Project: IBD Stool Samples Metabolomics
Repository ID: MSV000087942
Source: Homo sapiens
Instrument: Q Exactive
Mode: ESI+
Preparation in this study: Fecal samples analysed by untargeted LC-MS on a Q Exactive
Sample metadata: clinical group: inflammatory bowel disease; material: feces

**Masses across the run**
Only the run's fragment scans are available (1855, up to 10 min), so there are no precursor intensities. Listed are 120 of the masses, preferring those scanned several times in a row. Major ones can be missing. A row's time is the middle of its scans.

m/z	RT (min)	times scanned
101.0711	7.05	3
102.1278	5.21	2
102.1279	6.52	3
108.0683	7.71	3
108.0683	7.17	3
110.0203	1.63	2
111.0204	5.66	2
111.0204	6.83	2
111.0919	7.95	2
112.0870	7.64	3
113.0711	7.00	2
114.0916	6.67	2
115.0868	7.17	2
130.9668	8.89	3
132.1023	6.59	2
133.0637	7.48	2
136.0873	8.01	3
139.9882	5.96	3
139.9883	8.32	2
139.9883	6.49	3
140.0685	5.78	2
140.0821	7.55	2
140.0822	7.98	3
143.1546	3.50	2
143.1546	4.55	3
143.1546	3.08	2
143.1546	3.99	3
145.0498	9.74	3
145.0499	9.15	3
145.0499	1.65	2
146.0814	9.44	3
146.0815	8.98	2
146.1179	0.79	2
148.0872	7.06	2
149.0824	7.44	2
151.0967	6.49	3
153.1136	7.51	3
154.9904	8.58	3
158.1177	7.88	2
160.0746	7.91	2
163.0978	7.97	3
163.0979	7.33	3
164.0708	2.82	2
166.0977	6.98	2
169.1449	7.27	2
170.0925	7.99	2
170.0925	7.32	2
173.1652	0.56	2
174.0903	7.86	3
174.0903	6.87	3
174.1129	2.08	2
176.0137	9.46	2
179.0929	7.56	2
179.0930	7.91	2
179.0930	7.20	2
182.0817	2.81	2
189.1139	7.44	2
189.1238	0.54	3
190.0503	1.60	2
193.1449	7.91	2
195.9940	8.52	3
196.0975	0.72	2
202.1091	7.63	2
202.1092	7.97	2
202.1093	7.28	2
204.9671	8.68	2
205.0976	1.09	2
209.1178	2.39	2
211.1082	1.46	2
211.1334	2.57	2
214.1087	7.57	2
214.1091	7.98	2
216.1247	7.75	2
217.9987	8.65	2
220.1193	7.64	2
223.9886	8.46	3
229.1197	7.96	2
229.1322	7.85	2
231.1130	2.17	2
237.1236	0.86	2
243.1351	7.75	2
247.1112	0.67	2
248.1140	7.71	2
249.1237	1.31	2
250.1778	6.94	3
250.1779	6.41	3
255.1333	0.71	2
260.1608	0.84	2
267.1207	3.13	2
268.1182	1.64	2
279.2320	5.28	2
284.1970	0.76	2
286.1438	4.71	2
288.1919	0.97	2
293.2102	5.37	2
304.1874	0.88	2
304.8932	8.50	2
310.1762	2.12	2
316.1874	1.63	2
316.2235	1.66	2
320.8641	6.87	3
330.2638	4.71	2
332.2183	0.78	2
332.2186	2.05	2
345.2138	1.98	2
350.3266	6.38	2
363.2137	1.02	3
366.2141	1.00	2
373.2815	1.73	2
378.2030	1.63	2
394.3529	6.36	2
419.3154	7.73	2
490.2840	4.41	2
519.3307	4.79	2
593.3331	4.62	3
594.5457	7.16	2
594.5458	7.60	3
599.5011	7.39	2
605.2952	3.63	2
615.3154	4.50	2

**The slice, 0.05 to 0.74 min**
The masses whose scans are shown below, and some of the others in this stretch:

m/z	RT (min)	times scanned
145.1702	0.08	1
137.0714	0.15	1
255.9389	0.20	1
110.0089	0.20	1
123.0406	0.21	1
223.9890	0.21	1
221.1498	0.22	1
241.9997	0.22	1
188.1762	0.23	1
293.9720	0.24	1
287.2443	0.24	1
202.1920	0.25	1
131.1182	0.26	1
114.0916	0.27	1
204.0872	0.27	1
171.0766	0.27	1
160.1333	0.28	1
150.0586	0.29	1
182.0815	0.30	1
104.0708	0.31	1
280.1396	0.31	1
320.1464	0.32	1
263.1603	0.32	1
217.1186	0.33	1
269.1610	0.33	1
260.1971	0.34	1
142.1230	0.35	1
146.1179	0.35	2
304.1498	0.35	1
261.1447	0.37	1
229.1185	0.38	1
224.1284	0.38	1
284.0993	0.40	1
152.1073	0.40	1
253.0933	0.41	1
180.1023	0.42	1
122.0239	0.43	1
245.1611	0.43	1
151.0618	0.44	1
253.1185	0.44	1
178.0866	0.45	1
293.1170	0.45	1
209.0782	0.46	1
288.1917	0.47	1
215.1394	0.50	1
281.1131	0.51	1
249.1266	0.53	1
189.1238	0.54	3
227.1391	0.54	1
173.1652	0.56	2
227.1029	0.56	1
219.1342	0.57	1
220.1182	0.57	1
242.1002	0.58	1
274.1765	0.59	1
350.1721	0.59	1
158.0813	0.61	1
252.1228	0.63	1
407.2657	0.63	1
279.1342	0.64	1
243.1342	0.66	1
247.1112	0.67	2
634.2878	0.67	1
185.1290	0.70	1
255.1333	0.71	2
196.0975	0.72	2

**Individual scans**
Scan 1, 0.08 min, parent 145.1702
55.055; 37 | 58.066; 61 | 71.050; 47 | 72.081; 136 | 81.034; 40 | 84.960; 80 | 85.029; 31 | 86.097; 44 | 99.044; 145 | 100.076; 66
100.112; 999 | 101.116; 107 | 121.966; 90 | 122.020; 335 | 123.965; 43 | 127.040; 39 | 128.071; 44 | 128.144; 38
Likely formula C8H20N2 ([M+H]+, ion C8H21N2+). Confidence 0.95. Class: Organonitrogen compounds.
Annotated peaks: m/z 58.066 C3H8N+ (C5H13N lost); m/z 72.081 C4H10N+ (C4H11N lost); m/z 86.097 C5H12N+ (C3H9N lost); m/z 100.112 C6H14N+ (C2H7N lost)

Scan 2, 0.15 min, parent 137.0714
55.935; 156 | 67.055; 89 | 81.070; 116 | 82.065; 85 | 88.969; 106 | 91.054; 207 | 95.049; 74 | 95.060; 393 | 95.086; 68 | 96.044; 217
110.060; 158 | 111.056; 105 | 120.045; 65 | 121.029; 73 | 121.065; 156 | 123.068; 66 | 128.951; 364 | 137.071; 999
The ion is C7H9N2O+. Confidence 0.91.
Annotated peaks: m/z 67.055 C5H7+ (C2H2N2O lost); m/z 81.070 C6H9+ (CN2O lost); m/z 82.065 C5H8N+ (C2HNO lost); m/z 95.049 C6H7O+ (CH2N2 lost); m/z 95.060 C5H7N2+ (C2H2O lost); m/z 96.044 C5H6NO+ (C2H3N lost); m/z 110.060 C6H8NO+ (HCN lost); m/z 111.056 C5H7N2O+ (C2H2 lost); m/z 120.045 C7H6NO+ (NH3 lost); m/z 137.071 precursor

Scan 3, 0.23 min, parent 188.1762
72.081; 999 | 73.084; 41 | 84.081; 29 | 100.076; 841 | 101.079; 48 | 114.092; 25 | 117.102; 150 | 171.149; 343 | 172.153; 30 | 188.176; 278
[M+H]+, C9H21N3O, CC(=O)NCCCNCCCCN, N1-Acetylspermidine [level 2].
Annotated peaks: m/z 72.081 C4H10N+ (C5H12N2O lost); m/z 84.081 C5H10N+ (C4H12N2O lost); m/z 100.076 C5H10NO+ (C4H12N2 lost); m/z 114.092 C6H12NO+ (C3H10N2 lost); m/z 117.102 C5H13N2O+ (C4H9N lost); m/z 171.149 C9H19N2O+ (NH3 lost); m/z 188.176 precursor

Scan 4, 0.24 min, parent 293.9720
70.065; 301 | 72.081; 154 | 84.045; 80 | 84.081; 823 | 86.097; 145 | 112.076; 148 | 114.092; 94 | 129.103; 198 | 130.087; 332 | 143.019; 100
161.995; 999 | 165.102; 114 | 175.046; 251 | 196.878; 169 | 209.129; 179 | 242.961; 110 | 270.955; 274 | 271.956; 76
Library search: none. Formula: undetermined. By mass alone: 86.097 C5H12N+, 84.081 C5H10N+, 84.045 C4H6NO+, 72.081 C4H10N+, 70.065 C4H8N+. Often a marker: 84.081 (lysine or pipecolate immonium), 70.065 (proline immonium); isomers are possible.

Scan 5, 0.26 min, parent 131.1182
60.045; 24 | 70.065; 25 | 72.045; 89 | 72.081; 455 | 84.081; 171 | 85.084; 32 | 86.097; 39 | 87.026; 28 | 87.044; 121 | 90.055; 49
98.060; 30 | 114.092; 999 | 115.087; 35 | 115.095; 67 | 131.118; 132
Neutral formula C6H14N2O ([M+H]+); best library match N-acetylputrescine, SMILES CC(=O)NCCCCN.
Annotated peaks: m/z 60.045 C2H6NO+ (C4H9N lost); m/z 72.045 C3H6NO+ (C3H9N lost); m/z 72.081 C4H10N+ (C2H5NO lost); m/z 84.081 C5H10N+ (CH5NO lost); m/z 86.097 C5H12N+ (CH3NO lost); m/z 114.092 C6H12NO+ (NH3 lost); m/z 115.087 C5H11N2O+ (CH4 lost); m/z 131.118 precursor

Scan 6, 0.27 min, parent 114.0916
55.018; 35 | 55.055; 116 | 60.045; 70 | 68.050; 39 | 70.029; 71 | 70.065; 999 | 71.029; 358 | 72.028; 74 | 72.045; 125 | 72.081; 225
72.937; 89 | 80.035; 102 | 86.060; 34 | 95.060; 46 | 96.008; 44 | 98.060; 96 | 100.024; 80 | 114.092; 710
Appears at about the same time as scan 5, and the two masses fit one molecule, C6H14N2O, as [M+H]+ there and [M+H-NH3]+ here. So this ion is probably C6H12NO+.
Annotated peaks: m/z 55.055 C4H7+ (C2H5NO lost); m/z 60.045 C2H6NO+ (C4H6 lost); m/z 70.029 C3H4NO+ (C3H8 lost); m/z 70.065 C4H8N+ (C2H4O lost); m/z 72.045 C3H6NO+ (C3H6 lost); m/z 72.081 C4H10N+ (C2H2O lost); m/z 98.060 C5H8NO+ (CH4 lost); m/z 114.092 precursor

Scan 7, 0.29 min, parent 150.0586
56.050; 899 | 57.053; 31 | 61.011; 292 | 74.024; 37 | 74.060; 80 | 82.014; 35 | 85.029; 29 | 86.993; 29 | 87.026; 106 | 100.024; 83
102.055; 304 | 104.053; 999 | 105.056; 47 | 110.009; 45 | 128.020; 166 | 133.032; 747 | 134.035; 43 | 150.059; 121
[M+H]+ of Methionine (C5H11NO2S); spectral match. CSCCC(N)C(=O)O.
Annotated peaks: m/z 56.050 C3H6N+ (C2H6O2S lost); m/z 61.011 C2H5S+ (C3H7NO2 lost); m/z 74.024 C2H4NO2+ (C3H8S lost); m/z 74.060 C3H8NO+ (C2H4OS lost); m/z 85.029 C4H5O2+; m/z 87.026 C4H7S+ (CH5NO2 lost); m/z 102.055 C4H8NO2+ (CH4S lost); m/z 104.053 C4H10NS+ (CH2O2 lost); m/z 133.032 C5H9O2S+ (NH3 lost); m/z 150.059 precursor

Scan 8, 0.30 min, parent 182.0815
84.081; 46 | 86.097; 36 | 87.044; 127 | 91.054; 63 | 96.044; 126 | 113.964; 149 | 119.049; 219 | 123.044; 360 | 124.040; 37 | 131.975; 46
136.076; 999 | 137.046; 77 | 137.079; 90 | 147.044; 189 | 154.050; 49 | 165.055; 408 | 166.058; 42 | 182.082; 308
Formula C9H11NO3, ion [M+H]+. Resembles Tyrosine (NC(Cc1ccc(O)cc1)C(=O)O) but not peak for peak; possibly an isomer. Class: Organic acids and derivatives / Carboxylic acids and derivatives.
Annotated peaks: m/z 91.054 C7H7+ (C2H5NO3 lost); m/z 119.049 C8H7O+ (CH5NO2 lost); m/z 123.044 C7H7O2+ (C2H5NO lost); m/z 136.076 C8H10NO+ (CH2O2 lost); m/z 147.044 C9H7O2+ (H2O + NH3 lost); m/z 165.055 C9H9O3+ (NH3 lost); m/z 182.082 precursor

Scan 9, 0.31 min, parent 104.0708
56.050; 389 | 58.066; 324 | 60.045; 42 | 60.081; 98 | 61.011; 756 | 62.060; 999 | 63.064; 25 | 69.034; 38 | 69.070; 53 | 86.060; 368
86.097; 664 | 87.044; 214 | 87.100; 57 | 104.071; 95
Likely N-(2-Hydroxyethyl)acetamide, CC(=O)NCCO (C4H9NO2, [M+H]+). Confidence 0.72.
Possible structures for C4H9NO2 [M+H]+ (probability): 0.72 N-(2-Hydroxyethyl)acetamide, CC(=O)NCCO; 0.04 2-aminoethyl Acetate, CC(=O)OCCN; 0.24 other
Annotated peaks: m/z 56.050 C3H6N+ (CH4O2 lost); m/z 58.066 C3H8N+ (CH2O2 lost); m/z 60.045 C2H6NO+ (C2H4O lost); m/z 60.081 C3H10N+ (CO2 lost); m/z 62.060 C2H8NO+ (C2H2O lost); m/z 86.060 C4H8NO+ (H2O lost); m/z 87.044 C4H7O2+ (NH3 lost); m/z 104.071 precursor

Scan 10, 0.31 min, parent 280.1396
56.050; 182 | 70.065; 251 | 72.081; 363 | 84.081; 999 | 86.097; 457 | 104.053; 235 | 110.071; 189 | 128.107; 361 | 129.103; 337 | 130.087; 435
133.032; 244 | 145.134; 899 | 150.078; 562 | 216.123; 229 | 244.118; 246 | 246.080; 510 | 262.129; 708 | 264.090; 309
Best ion formula, uncertain: C11H22NO7+. Confidence 0.69.
Annotated peaks: m/z 56.050 C3H6N+; m/z 70.065 C4H8N+; m/z 72.081 C4H10N+; m/z 84.081 C5H10N+ (C6H12O7 lost); m/z 86.097 C5H12N+ (C6H10O7 lost); m/z 128.107 C7H14NO+ (C4H8O6 lost); m/z 130.087 C6H12NO2+ (C5H10O5 lost); m/z 216.123 C10H18NO4+ (CH2O2 + H2O lost); m/z 244.118 C11H18NO5+ (2 H2O lost); m/z 262.129 C11H20NO6+ (H2O lost)

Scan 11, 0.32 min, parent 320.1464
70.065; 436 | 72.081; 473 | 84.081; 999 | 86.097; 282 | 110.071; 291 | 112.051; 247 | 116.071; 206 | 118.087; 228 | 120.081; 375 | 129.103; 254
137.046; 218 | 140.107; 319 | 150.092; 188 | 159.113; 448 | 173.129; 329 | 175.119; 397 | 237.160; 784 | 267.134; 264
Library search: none. Formula: undetermined. By mass alone: 173.129 C8H17N2O2+, 159.113 C7H15N2O2+, 150.092 C9H12NO+, 140.107 C8H14NO+, 137.046 C5H5N4O+, 129.103 C6H13N2O+, 120.081 C8H10N+, 118.087 C5H12NO2+, 116.071 C5H10NO2+, 112.051 C4H6N3O+, 110.071 C5H8N3+, 86.097 C5H12N+, 84.081 C5H10N+, 72.081 C4H10N+, 70.065 C4H8N+. Often a marker: 120.081 (phenylalanine immonium), 110.071 (histidine immonium), 86.097 (leucine or isoleucine immonium); isomers are possible.

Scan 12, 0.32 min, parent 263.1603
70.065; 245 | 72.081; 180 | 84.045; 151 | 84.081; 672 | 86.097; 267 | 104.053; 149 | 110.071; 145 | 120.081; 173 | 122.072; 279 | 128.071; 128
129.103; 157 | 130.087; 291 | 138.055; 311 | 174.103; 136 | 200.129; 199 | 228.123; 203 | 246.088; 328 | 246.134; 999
Best ion formula, uncertain: C11H23N2O5+. Confidence 0.70.
Annotated peaks: m/z 70.065 C4H8N+ (C7H15NO5 lost); m/z 72.081 C4H10N+ (C7H13NO5 lost); m/z 84.045 C4H6NO+ (C7H17NO4 lost); m/z 84.081 C5H10N+ (C6H13NO5 lost); m/z 86.097 C5H12N+ (C6H11NO5 lost); m/z 120.081 C8H10N+; m/z 128.071 C6H10NO2+ (C5H13NO3 lost); m/z 129.103 C6H13N2O+ (C5H10O4 lost); m/z 130.087 C6H12NO2+ (C5H11NO3 lost); m/z 138.055 C7H8NO2+; m/z 200.129 C10H18NO3+ (CH5NO2 lost); m/z 228.123 C11H18NO4+ (H2O + NH3 lost); m/z 246.134 C11H20NO5+ (NH3 lost)

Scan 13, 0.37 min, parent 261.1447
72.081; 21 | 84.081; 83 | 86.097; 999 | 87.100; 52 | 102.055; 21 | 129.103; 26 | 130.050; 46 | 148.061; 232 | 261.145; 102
Neutral formula C11H20N2O5 ([M+H]+); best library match Leu-Glu, SMILES CC(C)CC(N)C(=O)NC(CCC(=O)O)C(=O)O. Isomers are not excluded.
Annotated peaks: m/z 72.081 C4H10N+ (C7H11NO5 lost); m/z 84.081 C5H10N+ (C6H11NO5 lost); m/z 86.097 C5H12N+ (C6H9NO5 lost); m/z 102.055 C4H8NO2+ (C7H13NO3 lost); m/z 129.103 C6H13N2O+ (C5H8O4 lost); m/z 130.050 C5H8NO3+ (C6H13NO2 lost); m/z 148.061 C5H10NO4+ (C6H11NO lost); m/z 261.145 precursor

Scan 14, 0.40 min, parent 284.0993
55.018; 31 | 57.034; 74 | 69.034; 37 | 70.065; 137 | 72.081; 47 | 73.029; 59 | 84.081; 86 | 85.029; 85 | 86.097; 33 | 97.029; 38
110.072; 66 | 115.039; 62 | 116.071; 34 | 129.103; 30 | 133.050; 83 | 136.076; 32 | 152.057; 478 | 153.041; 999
Likely formula C10H13N5O5 ([M+H]+, ion C10H14N5O5+). A better scan would help confirm this. Confidence 0.90.
Possible structures for C10H13N5O5 [M+H]+ (probability): 0.08 Guanosine, Nc1nc2c(ncn2C2OC(CO)C(O)C2O)c(=O)[nH]1; 0.03 O=c1[nH]c(NC2OCC(O)C(O)C2O)nc2nc[nH]c12; 0.89 other
Annotated peaks: m/z 57.034 C3H5O+; m/z 70.065 C4H8N+; m/z 72.081 C4H10N+; m/z 73.029 C3H5O2+; m/z 84.081 C5H10N+; m/z 85.029 C4H5O2+ (C6H9N5O3 lost); m/z 110.072 C5H8N3+ (C5H6N2O5 lost); m/z 115.039 C5H7O3+ (C5H7N5O2 lost); m/z 133.050 C5H9O4+ (C5H5N5O lost); m/z 152.057 C5H6N5O+ (C5H8O4 lost); m/z 153.041 C5H5N4O2+ (C5H9NO3 lost)

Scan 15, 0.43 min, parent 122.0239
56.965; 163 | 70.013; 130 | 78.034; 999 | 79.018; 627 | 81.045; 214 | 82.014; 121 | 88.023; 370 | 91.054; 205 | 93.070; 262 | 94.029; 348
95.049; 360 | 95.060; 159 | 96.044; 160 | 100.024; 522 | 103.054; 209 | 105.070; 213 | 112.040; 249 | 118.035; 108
Best ion formula, uncertain: C6H4NO2+.

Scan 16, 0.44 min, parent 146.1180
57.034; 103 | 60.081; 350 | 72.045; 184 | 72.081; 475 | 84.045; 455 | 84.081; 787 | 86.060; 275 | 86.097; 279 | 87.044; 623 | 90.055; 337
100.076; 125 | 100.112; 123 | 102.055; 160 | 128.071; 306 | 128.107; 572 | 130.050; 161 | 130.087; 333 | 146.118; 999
The ion is C7H16NO2+. Confidence 1.00.
Annotated peaks: m/z 57.034 C3H5O+ (C4H11NO lost); m/z 60.081 C3H10N+ (C4H6O2 lost); m/z 72.045 C3H6NO+ (C4H10O lost); m/z 72.081 C4H10N+ (C3H6O2 lost); m/z 84.045 C4H6NO+; m/z 84.081 C5H10N+ (C2H6O2 lost); m/z 86.060 C4H8NO+ (C3H8O lost); m/z 86.097 C5H12N+ (C2H4O2 lost); m/z 87.044 C4H7O2+ (C3H9N lost); m/z 90.055 C3H8NO2+ (C4H8 lost); m/z 100.076 C5H10NO+ (C2H6O lost); m/z 100.112 C6H14N+ (CH2O2 lost); m/z 102.055 C4H8NO2+ (C3H8 lost); m/z 128.107 C7H14NO+ (H2O lost); m/z 130.087 C6H12NO2+ (CH4 lost); m/z 146.118 precursor

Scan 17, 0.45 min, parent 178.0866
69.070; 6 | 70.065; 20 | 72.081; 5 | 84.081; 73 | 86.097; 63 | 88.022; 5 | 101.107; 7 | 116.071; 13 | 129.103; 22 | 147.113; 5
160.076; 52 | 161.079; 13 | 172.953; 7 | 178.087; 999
The ion is C10H12NO2+.

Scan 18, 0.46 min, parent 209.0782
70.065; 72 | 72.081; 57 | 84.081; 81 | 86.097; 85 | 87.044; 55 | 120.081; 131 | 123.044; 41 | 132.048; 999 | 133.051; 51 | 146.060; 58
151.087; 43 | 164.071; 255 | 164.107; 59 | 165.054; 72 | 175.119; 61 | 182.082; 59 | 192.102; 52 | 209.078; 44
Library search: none. Formula: undetermined. By mass alone: 87.044 C4H7O2+, 72.081 C4H10N+, 70.065 C4H8N+.

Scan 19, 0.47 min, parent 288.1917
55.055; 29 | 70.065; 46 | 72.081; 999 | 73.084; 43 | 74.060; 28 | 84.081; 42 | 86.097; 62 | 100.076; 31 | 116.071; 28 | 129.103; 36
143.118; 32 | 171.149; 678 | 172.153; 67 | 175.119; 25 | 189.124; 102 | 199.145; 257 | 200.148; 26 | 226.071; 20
Likely formula C13H25N3O4 ([M+H]+, ion C13H26N3O4+). Confidence 0.97.
Possible structures for C13H25N3O4 [M+H]+ (probability): 0.27 Val-Val-Ala, CC(NC(=O)C(NC(=O)C(N)C(C)C)C(C)C)C(=O)O; 0.07 Val-Ala-Val, CC(NC(=O)C(N)C(C)C)C(=O)NC(C(=O)O)C(C)C; 0.66 other
Annotated peaks: m/z 70.065 C4H8N+; m/z 72.081 C4H10N+; m/z 84.081 C5H10N+; m/z 86.097 C5H12N+; m/z 171.149 C9H19N2O+ (C4H7NO3 lost); m/z 189.124 C8H17N2O3+ (C5H9NO lost); m/z 199.145 C10H19N2O2+ (C3H7NO2 lost)

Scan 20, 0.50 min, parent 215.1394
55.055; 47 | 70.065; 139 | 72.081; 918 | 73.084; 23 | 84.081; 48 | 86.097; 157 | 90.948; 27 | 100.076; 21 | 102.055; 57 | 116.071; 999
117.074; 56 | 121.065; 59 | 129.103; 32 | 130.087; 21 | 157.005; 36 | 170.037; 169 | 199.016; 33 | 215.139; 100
[M+H]+, C10H18N2O3, CC(C)C(N)C(=O)N1CCCC1C(=O)O, Valylproline [level 2]. (Carboxylic acids and derivatives).
Annotated peaks: m/z 55.055 C4H7+ (C6H12N2O3 lost); m/z 70.065 C4H8N+ pyrrolinium (proline/pyrrolidine immonium); m/z 72.081 C4H10N+ valine immonium; m/z 84.081 C5H10N+ (C5H9NO3 lost); m/z 86.097 C5H12N+ (C5H7NO3 lost); m/z 116.071 C5H10NO2+ (C5H9NO lost); m/z 129.103 C6H13N2O+ (C4H6O2 lost); m/z 130.087 C6H12NO2+ (C4H7NO lost); m/z 215.139 precursor

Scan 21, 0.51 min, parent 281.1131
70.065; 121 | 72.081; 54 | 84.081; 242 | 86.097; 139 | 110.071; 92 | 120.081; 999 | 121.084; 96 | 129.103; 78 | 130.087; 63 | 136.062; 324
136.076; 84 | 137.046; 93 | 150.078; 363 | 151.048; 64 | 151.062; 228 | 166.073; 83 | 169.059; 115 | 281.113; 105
Tentatively H-phe-asp-oh, NC(Cc1ccccc1)C(=O)NC(CC(=O)O)C(=O)O or a related isomer (C13H16N2O5, [M+H]+). Confidence 0.69. Class: Carboxylic acids and derivatives.
Annotated peaks: m/z 70.065 C4H8N+; m/z 72.081 C4H10N+; m/z 84.081 C5H10N+ (C8H7NO5 lost); m/z 86.097 C5H12N+ (C8H5NO5 lost); m/z 120.081 C8H10N+ (C5H7NO5 lost); m/z 129.103 C6H13N2O+ (C7H4O4 lost); m/z 130.087 C6H12NO2+ (C7H5NO3 lost); m/z 136.076 C8H10NO+ (C5H7NO4 lost); m/z 281.113 precursor

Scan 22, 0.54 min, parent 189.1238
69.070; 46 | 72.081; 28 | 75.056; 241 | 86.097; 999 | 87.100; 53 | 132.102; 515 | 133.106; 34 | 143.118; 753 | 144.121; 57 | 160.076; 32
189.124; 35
Likely formula C8H16N2O3 ([M+H]+, ion C8H17N2O3+). Confidence 0.96. Class: Carboxylic acids and derivatives.
Possible structures for C8H16N2O3 [M+H]+ (probability): 0.15 Gly-Ile, CCC(C)C(NC(=O)CN)C(=O)O; 0.12 Gly-Leu, CC(C)CC(NC(=O)CN)C(=O)O; 0.73 other
Annotated peaks: m/z 69.070 C5H9+ (C3H8N2O3 lost); m/z 75.056 C2H7N2O+ (C6H10O2 lost); m/z 86.097 C5H12N+ (C3H5NO3 lost); m/z 132.102 C6H14NO2+ (C2H3NO lost); m/z 143.118 C7H15N2O+ (CH2O2 lost); m/z 189.124 precursor

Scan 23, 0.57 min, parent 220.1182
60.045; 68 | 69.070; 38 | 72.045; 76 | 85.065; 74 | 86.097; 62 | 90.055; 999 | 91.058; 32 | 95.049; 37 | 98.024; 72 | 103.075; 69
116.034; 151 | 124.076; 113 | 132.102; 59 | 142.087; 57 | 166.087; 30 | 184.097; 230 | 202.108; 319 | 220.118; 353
[M+H]+ of pantothenic acid (C9H17NO5); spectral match. CC(C)(CO)C(O)C(=O)NCCC(=O)O.
Annotated peaks: m/z 69.070 C5H9+ (C4H9NO5 lost); m/z 72.045 C3H6NO+ (C6H12O4 lost); m/z 85.065 C5H9O+ (C4H9NO4 lost); m/z 86.097 C5H12N+ (C4H6O5 lost); m/z 90.055 C3H8NO2+ (C6H10O3 lost); m/z 95.049 C6H7O+; m/z 98.024 C4H4NO2+; m/z 103.075 C5H11O2+ (C4H7NO3 lost); m/z 116.034 C4H6NO3+ (C5H12O2 lost); m/z 124.076 C7H10NO+; m/z 142.087 C7H12NO2+ (C2H6O3 lost); m/z 166.087 C9H12NO2+ (3 H2O lost); m/z 184.097 C9H14NO3+ (2 H2O lost); m/z 202.108 C9H16NO4+ (H2O lost); m/z 220.118 precursor

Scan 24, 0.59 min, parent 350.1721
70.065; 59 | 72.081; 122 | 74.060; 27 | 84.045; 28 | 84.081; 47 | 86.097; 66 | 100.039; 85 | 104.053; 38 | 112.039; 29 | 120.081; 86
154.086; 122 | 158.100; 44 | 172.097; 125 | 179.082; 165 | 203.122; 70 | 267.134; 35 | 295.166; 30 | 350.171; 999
Likely formula C17H23N3O5 ([M+H]+, ion C17H24N3O5+). A better scan would help confirm this. Confidence 0.72.
Annotated peaks: m/z 70.065 C4H8N+; m/z 72.081 C4H10N+; m/z 74.060 C3H8NO+; m/z 84.045 C4H6NO+; m/z 84.081 C5H10N+; m/z 86.097 C5H12N+; m/z 100.039 C4H6NO2+; m/z 112.039 C5H6NO2+; m/z 120.081 C8H10N+; m/z 154.086 C8H12NO2+ (C9H12N2O3 lost); m/z 172.097 C8H14NO3+ (C9H10N2O2 lost); m/z 179.082 C9H11N2O2+ (C8H13NO3 lost); m/z 267.134 C13H19N2O4+ (C4H5NO lost); m/z 295.166 C15H23N2O4+ (C2HNO lost); m/z 350.171 precursor

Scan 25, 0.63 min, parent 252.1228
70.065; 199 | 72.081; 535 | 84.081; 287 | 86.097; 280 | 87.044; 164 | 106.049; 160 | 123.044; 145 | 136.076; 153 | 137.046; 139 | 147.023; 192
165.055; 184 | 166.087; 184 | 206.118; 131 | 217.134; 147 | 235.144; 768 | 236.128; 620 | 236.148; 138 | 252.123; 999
Best ion formula, uncertain: C13H18NO4+. A better scan would help confirm this. Confidence 0.88.
Annotated peaks: m/z 70.065 C4H8N+ (C9H10O4 lost); m/z 72.081 C4H10N+ (C9H8O4 lost); m/z 84.081 C5H10N+ (C8H8O4 lost); m/z 86.097 C5H12N+ (C8H6O4 lost); m/z 87.044 C4H7O2+ (C9H11NO2 lost); m/z 123.044 C7H7O2+ (C6H11NO2 lost); m/z 136.076 C8H10NO+ (C5H8O3 lost); m/z 165.055 C9H9O3+ (C4H9NO lost); m/z 166.087 C9H12NO2+ (C4H6O2 lost); m/z 206.118 C12H16NO2+ (CH2O2 lost); m/z 252.123 precursor

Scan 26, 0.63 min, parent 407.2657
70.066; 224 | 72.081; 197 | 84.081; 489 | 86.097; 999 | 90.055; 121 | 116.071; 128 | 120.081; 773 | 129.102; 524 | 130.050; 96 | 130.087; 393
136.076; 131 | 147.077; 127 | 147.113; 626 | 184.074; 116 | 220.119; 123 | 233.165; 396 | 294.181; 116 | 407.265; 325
Likely formula C21H34N4O4 ([M+H]+, ion C21H35N4O4+). Confidence 0.96. Class: Polypeptides.
Possible structures for C21H34N4O4 [M+H]+ (probability): 0.19 phenylalanylleucyllysine, CC(C)CC(NC(=O)C(N)Cc1ccccc1)C(=O)NC(CCCCN)C(=O)O; 0.13 FIK, CCC(C)C(NC(=O)C(N)Cc1ccccc1)C(=O)NC(CCCCN)C(=O)O; 0.03 leucylphenylalanyllysine, CC(C)CC(N)C(=O)NC(Cc1ccccc1)C(=O)NC(CCCCN)C(=O)O; 0.65 other
Annotated peaks: m/z 70.066 C4H8N+; m/z 72.081 C4H10N+; m/z 84.081 C5H10N+; m/z 86.097 C5H12N+; m/z 90.055 C3H8NO2+; m/z 116.071 C5H10NO2+; m/z 120.081 C8H10N+; m/z 129.102 C6H13N2O+; m/z 130.050 C5H8NO3+; m/z 130.087 C6H12NO2+; m/z 136.076 C8H10NO+; m/z 147.077 C5H11N2O3+; m/z 147.113 C6H15N2O2+; m/z 233.165 C14H21N2O+ (C7H14N2O3 lost); m/z 294.181 C15H24N3O3+ (C6H11NO lost); m/z 407.265 precursor

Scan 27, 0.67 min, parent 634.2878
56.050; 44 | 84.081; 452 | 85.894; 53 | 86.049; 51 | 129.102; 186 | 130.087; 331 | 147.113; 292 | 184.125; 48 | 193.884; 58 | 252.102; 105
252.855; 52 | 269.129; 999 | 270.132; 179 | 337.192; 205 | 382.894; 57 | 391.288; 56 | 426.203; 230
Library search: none. Formula: undetermined. By mass alone: 147.113 C6H15N2O2+, 130.087 C6H12NO2+, 129.102 C6H13N2O+, 84.081 C5H10N+. Often a marker: 84.081 (lysine or pipecolate immonium); isomers are possible.

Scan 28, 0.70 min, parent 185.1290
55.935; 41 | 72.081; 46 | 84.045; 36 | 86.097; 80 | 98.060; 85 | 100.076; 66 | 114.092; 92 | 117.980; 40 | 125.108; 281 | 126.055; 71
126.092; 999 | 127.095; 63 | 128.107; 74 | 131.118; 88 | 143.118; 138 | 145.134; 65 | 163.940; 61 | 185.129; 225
Likely formula C9H16N2O2 ([M+H]+, ion C9H17N2O2+). Confidence 0.84.
Possible structures for C9H16N2O2 [M+H]+ (probability): 0.44 N-[3-(2-oxopyrrolidin-1-yl)propyl]acetamide, CC(=O)NCCCN1CCCC1=O; 0.56 other
Annotated peaks: m/z 72.081 C4H10N+ (C5H7NO2 lost); m/z 86.097 C5H12N+ (C4H5NO2 lost); m/z 98.060 C5H8NO+ (C4H9NO lost); m/z 100.076 C5H10NO+ (C4H7NO lost); m/z 114.092 C6H12NO+ (C3H5NO lost); m/z 125.108 C7H13N2+ (C2H4O2 lost); m/z 126.055 C6H8NO2+ (C3H9N lost); m/z 126.092 C7H12NO+ (C2H5NO lost); m/z 128.107 C7H14NO+ (C2H3NO lost); m/z 131.118 C6H15N2O+ (C3H2O lost); m/z 143.118 C7H15N2O+ (C2H2O lost); m/z 185.129 precursor

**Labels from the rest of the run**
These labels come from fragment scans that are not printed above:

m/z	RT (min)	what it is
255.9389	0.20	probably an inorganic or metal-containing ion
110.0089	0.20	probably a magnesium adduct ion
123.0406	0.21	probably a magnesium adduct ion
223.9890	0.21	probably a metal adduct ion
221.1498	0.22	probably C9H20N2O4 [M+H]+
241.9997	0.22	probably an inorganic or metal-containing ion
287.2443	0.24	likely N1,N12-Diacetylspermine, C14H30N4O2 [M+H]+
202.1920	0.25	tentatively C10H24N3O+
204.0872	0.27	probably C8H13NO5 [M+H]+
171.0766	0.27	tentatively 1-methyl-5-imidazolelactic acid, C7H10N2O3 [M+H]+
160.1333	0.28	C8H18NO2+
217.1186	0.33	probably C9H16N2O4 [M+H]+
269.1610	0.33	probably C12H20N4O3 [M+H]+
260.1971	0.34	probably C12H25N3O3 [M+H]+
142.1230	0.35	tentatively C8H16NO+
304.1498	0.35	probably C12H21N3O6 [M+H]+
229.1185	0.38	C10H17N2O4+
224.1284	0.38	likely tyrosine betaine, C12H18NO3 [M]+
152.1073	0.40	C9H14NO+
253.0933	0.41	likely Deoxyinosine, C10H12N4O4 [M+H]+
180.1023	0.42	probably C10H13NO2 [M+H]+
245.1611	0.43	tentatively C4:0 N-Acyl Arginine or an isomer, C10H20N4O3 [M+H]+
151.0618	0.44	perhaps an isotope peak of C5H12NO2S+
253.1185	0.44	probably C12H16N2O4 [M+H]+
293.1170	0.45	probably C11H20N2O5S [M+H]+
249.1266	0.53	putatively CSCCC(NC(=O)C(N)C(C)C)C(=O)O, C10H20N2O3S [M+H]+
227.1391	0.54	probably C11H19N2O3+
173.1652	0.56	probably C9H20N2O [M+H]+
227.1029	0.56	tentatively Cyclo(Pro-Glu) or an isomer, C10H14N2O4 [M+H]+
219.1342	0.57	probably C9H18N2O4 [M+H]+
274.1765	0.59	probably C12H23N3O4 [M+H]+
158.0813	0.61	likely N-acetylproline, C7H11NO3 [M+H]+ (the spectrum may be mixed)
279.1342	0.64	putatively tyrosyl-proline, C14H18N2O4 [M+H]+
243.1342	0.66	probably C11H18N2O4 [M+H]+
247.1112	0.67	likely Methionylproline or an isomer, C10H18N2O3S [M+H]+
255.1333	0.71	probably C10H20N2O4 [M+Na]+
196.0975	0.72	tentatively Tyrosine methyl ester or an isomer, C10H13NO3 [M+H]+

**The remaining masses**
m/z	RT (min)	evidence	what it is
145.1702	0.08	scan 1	probably C8H20N2 [M+H]+
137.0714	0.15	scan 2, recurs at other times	C7H9N2O+ (perhaps background, or a peak's tail)
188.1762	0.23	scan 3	putatively N1-Acetylspermidine, C9H21N3O [M+H]+
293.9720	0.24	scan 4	unknown
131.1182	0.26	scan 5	putatively N-acetylputrescine, C6H14N2O [M+H]+
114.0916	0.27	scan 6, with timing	probably [M+H-NH3]+ of the molecule that gives 131.1182 (putatively N-acetylputrescine)
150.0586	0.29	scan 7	putatively Methionine, C5H11NO2S [M+H]+
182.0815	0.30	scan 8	tentatively Tyrosine or an isomer, C9H11NO3 [M+H]+
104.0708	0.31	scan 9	likely N-(2-Hydroxyethyl)acetamide, C4H9NO2 [M+H]+
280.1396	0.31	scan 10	tentatively C11H22NO7+
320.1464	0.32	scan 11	unknown
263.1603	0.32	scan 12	tentatively C11H23N2O5+
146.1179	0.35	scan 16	C7H16NO2+
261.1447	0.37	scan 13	putatively Leu-Glu or an isomer, C11H20N2O5 [M+H]+
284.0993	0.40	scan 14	probably C10H13N5O5 [M+H]+
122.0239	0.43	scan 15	tentatively C6H4NO2+
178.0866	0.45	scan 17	probably C10H12NO2+
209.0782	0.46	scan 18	unknown
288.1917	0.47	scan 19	probably C13H25N3O4 [M+H]+
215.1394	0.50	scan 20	putatively Valylproline, C10H18N2O3 [M+H]+
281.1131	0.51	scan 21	tentatively H-phe-asp-oh or an isomer, C13H16N2O5 [M+H]+
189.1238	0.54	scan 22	probably C8H16N2O3 [M+H]+
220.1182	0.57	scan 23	putatively pantothenic acid, C9H17NO5 [M+H]+
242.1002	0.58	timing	probably [M+Na]+ of the molecule that gives 220.1182 (putatively pantothenic acid)
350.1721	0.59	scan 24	probably C17H23N3O5 [M+H]+
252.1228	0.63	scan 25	tentatively C13H18NO4+
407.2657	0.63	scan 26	probably C21H34N4O4 [M+H]+
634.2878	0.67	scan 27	unknown
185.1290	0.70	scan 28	probably C9H16N2O2 [M+H]+

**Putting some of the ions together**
- At 0.26 min, 2 masses probably come from one molecule, putatively N-acetylputrescine (C6H14N2O): 131.1182 [M+H]+ and 114.0916 [M+H-NH3]+.
- At 0.57 min, 2 masses probably come from one molecule, putatively pantothenic acid (C9H17NO5): 220.1182 [M+H]+ and 242.1002 [M+Na]+.